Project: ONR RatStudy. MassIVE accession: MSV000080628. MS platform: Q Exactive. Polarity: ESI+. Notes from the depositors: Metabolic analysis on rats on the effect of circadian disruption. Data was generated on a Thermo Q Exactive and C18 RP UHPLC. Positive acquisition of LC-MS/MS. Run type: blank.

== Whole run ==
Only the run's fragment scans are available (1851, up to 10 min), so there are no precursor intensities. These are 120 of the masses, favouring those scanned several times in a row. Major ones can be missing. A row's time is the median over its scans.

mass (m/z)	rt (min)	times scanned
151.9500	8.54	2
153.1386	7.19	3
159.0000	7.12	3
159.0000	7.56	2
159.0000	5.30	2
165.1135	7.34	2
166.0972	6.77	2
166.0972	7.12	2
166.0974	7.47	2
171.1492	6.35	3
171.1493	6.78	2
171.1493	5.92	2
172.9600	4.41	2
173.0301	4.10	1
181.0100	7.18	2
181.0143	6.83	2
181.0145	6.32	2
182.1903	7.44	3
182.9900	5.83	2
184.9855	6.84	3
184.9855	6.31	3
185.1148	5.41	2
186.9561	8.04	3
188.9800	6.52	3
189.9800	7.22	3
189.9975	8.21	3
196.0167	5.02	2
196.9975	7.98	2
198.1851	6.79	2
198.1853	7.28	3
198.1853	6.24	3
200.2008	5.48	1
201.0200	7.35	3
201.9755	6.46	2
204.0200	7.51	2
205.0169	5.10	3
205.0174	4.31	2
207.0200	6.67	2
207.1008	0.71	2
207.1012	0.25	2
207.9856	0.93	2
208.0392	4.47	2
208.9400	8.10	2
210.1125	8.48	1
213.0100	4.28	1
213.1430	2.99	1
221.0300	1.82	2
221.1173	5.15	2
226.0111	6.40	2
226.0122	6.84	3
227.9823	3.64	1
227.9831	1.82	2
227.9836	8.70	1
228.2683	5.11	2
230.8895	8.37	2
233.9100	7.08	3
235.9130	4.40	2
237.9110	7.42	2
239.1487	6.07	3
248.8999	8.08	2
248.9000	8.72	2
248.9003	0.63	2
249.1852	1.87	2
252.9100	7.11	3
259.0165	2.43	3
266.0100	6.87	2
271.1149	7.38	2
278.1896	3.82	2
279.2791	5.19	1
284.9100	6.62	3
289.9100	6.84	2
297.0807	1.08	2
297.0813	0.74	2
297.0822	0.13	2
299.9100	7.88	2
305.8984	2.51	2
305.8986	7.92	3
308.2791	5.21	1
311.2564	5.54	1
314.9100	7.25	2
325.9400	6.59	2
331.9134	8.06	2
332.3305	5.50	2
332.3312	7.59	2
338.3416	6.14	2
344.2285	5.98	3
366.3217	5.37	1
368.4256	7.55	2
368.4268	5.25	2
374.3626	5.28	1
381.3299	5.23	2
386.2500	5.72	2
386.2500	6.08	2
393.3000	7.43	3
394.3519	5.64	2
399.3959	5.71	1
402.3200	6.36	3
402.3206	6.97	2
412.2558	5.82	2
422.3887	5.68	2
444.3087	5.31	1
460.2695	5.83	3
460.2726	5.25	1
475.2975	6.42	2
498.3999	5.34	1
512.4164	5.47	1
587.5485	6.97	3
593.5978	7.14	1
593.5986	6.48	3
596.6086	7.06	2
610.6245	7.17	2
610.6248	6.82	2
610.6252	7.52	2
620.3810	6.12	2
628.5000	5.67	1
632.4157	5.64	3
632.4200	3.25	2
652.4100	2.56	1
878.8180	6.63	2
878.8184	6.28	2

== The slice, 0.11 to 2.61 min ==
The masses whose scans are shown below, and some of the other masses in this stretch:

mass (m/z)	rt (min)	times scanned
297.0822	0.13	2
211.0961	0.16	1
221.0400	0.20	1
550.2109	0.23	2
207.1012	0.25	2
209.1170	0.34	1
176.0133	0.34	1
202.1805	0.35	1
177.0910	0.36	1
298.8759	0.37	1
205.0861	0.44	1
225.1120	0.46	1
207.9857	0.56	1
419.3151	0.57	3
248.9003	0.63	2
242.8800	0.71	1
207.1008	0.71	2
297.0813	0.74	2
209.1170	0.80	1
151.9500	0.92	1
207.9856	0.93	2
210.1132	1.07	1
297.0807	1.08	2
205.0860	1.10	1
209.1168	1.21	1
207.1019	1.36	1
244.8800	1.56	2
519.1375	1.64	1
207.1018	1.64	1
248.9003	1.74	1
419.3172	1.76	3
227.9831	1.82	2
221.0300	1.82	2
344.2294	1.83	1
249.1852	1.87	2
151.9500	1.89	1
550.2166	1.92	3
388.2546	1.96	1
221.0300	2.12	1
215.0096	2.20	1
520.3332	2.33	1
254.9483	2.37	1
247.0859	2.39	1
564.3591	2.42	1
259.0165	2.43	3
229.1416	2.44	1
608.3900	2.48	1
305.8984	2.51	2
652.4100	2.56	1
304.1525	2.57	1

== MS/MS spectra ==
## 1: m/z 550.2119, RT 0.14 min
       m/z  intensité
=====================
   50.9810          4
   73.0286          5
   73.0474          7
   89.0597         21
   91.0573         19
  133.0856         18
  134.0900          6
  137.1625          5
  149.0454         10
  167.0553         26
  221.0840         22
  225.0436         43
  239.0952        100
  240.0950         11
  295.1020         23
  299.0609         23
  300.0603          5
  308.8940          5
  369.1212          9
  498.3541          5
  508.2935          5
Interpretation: Likely siloxane background ion.

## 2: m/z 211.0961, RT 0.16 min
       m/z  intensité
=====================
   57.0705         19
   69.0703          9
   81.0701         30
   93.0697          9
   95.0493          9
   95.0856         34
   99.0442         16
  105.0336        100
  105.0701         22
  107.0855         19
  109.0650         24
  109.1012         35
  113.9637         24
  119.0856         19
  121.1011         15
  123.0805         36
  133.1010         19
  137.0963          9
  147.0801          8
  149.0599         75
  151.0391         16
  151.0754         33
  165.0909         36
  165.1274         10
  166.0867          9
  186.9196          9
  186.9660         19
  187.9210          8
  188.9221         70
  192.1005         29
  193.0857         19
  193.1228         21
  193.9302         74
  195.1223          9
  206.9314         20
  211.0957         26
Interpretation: Ion formula C11H15O4+; adduct and structure open.
Peak assignments:
m/z 57.0705 C4H9+
m/z 69.0703 C5H9+
m/z 81.0701 C6H9+
m/z 93.0697 C7H9+
m/z 95.0493 C6H7O+
m/z 95.0856 C7H11+
m/z 99.0442 C5H7O2+
m/z 105.0336 C7H5O+
m/z 105.0701 C8H9+
m/z 107.0855 C8H11+
m/z 109.0650 C7H9O+
m/z 109.1012 C8H13+
m/z 119.0856 C9H11+ loss of C2H4O4
m/z 121.1011 C9H13+ loss of C2H2O4
m/z 123.0805 C8H11O+ loss of C3H4O3
m/z 133.1010 C10H13+ loss of CH2O4
m/z 137.0963 C9H13O+ loss of C2H2O3
m/z 147.0801 C10H11O+ loss of CH2O2 + H2O
m/z 149.0599 C9H9O2+ loss of C2H6O2
m/z 151.0391 C8H7O3+ loss of C3H8O
m/z 151.0754 C9H11O2+ loss of C2H4O2
m/z 165.0909 C10H13O2+ loss of CH2O2
m/z 193.0857 C11H13O3+ loss of H2O
m/z 211.0957 C11H15O4+ precursor

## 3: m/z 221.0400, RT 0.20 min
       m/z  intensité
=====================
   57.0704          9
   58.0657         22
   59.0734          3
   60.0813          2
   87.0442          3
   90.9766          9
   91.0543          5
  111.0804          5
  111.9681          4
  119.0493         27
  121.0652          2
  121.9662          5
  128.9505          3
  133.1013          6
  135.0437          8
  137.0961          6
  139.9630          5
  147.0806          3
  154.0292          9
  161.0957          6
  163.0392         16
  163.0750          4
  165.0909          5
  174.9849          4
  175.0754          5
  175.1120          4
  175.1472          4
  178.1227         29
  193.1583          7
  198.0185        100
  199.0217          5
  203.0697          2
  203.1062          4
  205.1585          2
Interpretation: No confident formula. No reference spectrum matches.

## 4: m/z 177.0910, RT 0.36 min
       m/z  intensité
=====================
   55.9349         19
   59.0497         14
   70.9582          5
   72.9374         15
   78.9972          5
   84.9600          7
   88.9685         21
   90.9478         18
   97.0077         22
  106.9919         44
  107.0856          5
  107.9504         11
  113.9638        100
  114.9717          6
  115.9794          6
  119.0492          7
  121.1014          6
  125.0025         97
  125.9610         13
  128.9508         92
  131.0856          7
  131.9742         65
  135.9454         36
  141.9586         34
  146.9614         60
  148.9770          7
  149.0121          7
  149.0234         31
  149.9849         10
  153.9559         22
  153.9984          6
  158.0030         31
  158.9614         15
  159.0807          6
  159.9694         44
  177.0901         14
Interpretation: Tentative composition C11H13O2+. Much of the strong signal is not assigned to this ion.

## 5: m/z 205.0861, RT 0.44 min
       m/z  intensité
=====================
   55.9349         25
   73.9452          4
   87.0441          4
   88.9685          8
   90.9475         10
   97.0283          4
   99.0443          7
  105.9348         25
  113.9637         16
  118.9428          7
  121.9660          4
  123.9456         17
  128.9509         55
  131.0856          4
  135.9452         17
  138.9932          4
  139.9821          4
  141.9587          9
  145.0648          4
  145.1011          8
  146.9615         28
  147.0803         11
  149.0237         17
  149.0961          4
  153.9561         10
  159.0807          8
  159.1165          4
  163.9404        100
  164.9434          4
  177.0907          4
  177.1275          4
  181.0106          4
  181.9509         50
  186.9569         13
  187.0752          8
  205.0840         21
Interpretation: Tentative composition C12H13O3+. Much of the strong signal is not assigned to this ion.

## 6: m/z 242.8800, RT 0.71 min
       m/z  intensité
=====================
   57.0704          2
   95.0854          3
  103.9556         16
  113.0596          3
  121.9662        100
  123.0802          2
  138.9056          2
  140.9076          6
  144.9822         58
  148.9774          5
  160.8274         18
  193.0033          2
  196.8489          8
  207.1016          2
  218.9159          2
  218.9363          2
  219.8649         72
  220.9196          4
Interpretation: Likely inorganic or metal-containing ion.

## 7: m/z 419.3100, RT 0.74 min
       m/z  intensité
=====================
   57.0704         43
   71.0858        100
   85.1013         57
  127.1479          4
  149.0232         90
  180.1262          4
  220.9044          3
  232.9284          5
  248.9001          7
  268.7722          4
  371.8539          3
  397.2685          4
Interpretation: By mass alone: 85.1013 C6H13+, 71.0858 C5H11+, 57.0704 C4H9+. No confident formula. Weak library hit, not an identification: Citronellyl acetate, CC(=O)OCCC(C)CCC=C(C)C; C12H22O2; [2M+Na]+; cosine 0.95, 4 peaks.

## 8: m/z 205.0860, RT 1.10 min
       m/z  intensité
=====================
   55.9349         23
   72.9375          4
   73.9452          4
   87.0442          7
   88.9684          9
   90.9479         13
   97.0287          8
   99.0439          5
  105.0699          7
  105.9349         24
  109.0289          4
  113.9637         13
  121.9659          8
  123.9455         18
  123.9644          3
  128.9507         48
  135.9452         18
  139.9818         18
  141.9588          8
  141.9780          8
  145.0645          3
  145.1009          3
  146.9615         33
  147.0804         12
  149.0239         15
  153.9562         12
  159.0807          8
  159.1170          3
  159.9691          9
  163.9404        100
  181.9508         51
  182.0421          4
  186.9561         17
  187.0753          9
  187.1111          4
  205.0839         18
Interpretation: Tentative composition C12H13O3+. Much of the strong signal is not assigned to this ion.

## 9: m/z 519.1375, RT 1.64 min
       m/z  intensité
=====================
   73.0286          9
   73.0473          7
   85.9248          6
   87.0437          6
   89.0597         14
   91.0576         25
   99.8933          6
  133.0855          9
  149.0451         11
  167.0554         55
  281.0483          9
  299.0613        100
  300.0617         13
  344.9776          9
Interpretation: Likely siloxane background ion.

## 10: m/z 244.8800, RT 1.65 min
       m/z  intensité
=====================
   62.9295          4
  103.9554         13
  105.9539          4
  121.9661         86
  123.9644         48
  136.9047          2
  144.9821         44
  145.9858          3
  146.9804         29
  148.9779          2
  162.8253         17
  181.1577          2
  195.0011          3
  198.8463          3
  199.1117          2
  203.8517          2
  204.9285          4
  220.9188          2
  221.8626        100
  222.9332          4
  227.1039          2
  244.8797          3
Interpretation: Likely inorganic or metal-containing ion.

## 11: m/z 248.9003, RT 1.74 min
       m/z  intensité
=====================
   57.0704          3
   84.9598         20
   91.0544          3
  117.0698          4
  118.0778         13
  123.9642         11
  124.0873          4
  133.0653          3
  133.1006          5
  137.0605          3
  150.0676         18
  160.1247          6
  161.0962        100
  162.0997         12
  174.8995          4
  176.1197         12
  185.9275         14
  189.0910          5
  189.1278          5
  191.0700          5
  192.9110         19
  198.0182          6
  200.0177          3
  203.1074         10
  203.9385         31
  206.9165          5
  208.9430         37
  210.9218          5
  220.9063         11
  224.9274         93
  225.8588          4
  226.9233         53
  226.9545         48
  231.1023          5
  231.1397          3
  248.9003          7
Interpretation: Likely inorganic or metal-containing ion.

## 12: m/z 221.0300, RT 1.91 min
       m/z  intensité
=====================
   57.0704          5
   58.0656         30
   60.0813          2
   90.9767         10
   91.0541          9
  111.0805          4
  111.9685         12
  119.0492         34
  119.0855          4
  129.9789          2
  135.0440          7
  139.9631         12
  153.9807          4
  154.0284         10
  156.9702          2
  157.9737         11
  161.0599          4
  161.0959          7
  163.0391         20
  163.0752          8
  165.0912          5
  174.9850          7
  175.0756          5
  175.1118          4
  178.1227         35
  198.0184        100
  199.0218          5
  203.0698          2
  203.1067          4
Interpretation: No confident formula. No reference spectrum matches.

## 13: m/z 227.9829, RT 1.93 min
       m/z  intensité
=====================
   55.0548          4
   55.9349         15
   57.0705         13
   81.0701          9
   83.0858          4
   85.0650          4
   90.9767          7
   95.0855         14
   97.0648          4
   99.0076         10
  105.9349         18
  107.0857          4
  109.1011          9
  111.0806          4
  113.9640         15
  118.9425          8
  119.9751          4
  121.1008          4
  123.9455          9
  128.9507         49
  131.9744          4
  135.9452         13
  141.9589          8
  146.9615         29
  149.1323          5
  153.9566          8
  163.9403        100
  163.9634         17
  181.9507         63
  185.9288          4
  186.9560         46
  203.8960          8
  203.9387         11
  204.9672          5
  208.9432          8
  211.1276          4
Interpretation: Likely inorganic or metal-containing ion.

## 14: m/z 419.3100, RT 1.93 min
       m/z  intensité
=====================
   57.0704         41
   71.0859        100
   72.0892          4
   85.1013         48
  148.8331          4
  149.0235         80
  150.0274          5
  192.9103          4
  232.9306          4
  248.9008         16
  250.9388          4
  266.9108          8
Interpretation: By mass alone: 85.1013 C6H13+, 71.0859 C5H11+, 57.0704 C4H9+. No confident formula. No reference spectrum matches.

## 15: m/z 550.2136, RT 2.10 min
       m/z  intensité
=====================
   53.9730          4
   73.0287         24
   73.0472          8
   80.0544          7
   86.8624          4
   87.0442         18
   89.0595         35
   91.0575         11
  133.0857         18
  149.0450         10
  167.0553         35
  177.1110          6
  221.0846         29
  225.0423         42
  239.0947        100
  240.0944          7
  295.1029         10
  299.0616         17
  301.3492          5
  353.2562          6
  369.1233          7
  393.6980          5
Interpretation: Likely siloxane background ion.

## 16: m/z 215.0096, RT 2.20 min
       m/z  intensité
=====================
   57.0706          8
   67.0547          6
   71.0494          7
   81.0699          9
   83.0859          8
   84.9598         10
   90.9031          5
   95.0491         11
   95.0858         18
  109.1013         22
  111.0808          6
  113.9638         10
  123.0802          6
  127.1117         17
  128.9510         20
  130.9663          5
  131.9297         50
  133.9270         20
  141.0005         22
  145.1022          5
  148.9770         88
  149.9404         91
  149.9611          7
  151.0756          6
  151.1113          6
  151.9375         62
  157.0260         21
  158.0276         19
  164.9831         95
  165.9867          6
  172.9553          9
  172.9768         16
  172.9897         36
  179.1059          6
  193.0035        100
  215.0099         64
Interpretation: By mass alone: 67.0547 C5H7+. No confident formula. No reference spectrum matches.

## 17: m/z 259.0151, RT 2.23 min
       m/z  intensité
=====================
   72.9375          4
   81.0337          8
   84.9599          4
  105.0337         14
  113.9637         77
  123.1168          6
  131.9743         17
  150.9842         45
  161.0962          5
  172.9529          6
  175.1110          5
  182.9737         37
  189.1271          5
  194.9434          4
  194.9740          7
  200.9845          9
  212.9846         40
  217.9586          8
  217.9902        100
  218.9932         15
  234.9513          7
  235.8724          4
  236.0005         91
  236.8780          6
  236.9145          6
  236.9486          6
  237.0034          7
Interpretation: Likely inorganic or metal-containing ion.

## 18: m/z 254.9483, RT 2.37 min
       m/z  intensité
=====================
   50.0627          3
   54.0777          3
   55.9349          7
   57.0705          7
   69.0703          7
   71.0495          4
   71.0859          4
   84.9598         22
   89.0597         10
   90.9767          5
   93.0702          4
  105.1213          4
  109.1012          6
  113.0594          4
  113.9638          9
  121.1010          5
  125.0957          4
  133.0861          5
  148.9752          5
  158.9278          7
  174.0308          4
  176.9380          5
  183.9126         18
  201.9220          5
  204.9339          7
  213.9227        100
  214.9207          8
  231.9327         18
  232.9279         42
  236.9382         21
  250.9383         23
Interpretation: Likely inorganic or metal-containing ion.

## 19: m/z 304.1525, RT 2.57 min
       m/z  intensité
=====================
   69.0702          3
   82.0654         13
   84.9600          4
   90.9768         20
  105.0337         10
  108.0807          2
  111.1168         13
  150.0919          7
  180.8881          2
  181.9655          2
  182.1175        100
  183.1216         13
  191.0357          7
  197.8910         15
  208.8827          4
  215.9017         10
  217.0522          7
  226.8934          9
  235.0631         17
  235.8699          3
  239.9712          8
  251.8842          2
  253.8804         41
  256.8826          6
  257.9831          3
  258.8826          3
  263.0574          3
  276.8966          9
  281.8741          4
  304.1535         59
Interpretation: Ion formula C15H23NNaO4+; adduct and structure open. This ion alone may not settle the call.
Peak assignments:
m/z 82.0654 C5H8N+
m/z 105.0337 C7H5O+
m/z 111.1168 C8H15+
m/z 150.0919 C9H12NO+
m/z 182.1175 C10H16NO2+
m/z 304.1535 C15H23NNaO4+ precursor

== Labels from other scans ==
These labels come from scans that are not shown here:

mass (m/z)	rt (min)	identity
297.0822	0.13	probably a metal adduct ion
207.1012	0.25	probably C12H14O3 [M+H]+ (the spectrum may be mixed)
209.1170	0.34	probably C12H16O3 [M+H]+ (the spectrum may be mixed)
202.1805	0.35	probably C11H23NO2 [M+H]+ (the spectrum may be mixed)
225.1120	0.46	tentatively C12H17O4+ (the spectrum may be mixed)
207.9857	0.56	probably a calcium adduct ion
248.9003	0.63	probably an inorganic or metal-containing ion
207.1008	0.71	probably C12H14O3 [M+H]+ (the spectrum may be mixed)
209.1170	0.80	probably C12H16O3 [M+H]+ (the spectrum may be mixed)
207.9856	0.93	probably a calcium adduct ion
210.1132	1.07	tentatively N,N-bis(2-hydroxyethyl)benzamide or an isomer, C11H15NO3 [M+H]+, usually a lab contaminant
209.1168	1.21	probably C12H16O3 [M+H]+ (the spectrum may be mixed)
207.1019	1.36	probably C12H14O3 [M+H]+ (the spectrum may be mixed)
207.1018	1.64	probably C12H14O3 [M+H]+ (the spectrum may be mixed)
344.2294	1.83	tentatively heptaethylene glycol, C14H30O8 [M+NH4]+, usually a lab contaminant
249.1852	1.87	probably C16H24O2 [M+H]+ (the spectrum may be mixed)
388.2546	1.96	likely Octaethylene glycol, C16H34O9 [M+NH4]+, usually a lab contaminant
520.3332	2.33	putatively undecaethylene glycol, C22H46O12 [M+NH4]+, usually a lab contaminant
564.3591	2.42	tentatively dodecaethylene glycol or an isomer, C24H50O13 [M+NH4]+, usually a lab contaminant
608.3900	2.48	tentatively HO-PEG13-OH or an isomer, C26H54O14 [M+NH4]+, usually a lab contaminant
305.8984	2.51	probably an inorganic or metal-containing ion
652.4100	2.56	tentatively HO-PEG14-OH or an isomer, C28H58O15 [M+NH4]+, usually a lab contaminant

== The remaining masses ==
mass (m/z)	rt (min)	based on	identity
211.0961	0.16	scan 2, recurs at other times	C11H15O4+ (perhaps background, or a peak's tail)
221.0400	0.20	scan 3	not assigned
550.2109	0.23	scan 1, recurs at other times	probably a siloxane background ion (perhaps background, or a peak's tail)
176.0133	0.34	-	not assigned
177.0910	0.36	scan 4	tentatively C11H13O2+ (the spectrum may be mixed)
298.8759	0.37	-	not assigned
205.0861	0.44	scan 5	tentatively C12H13O3+ (the spectrum may be mixed)
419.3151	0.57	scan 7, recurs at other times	not assigned (perhaps background, or a peak's tail)
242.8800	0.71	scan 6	probably an inorganic or metal-containing ion
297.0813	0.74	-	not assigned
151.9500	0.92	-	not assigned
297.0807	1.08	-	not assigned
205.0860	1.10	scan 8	tentatively C12H13O3+ (the spectrum may be mixed)
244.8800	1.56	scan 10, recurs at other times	probably an inorganic or metal-containing ion (perhaps background, or a peak's tail)
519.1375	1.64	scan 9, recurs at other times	probably a siloxane background ion (perhaps background, or a peak's tail)
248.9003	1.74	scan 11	probably an inorganic or metal-containing ion
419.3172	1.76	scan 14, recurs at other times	not assigned (perhaps background, or a peak's tail)
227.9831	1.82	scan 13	probably an inorganic or metal-containing ion
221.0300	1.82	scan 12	not assigned
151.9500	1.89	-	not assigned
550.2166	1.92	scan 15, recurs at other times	probably a siloxane background ion (perhaps background, or a peak's tail)
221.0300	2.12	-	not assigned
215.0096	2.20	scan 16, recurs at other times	not assigned (perhaps background, or a peak's tail)
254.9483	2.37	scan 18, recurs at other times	probably an inorganic or metal-containing ion (perhaps background, or a peak's tail)
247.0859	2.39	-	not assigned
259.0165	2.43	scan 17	probably an inorganic or metal-containing ion
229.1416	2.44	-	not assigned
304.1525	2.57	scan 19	probably C15H23NNaO4+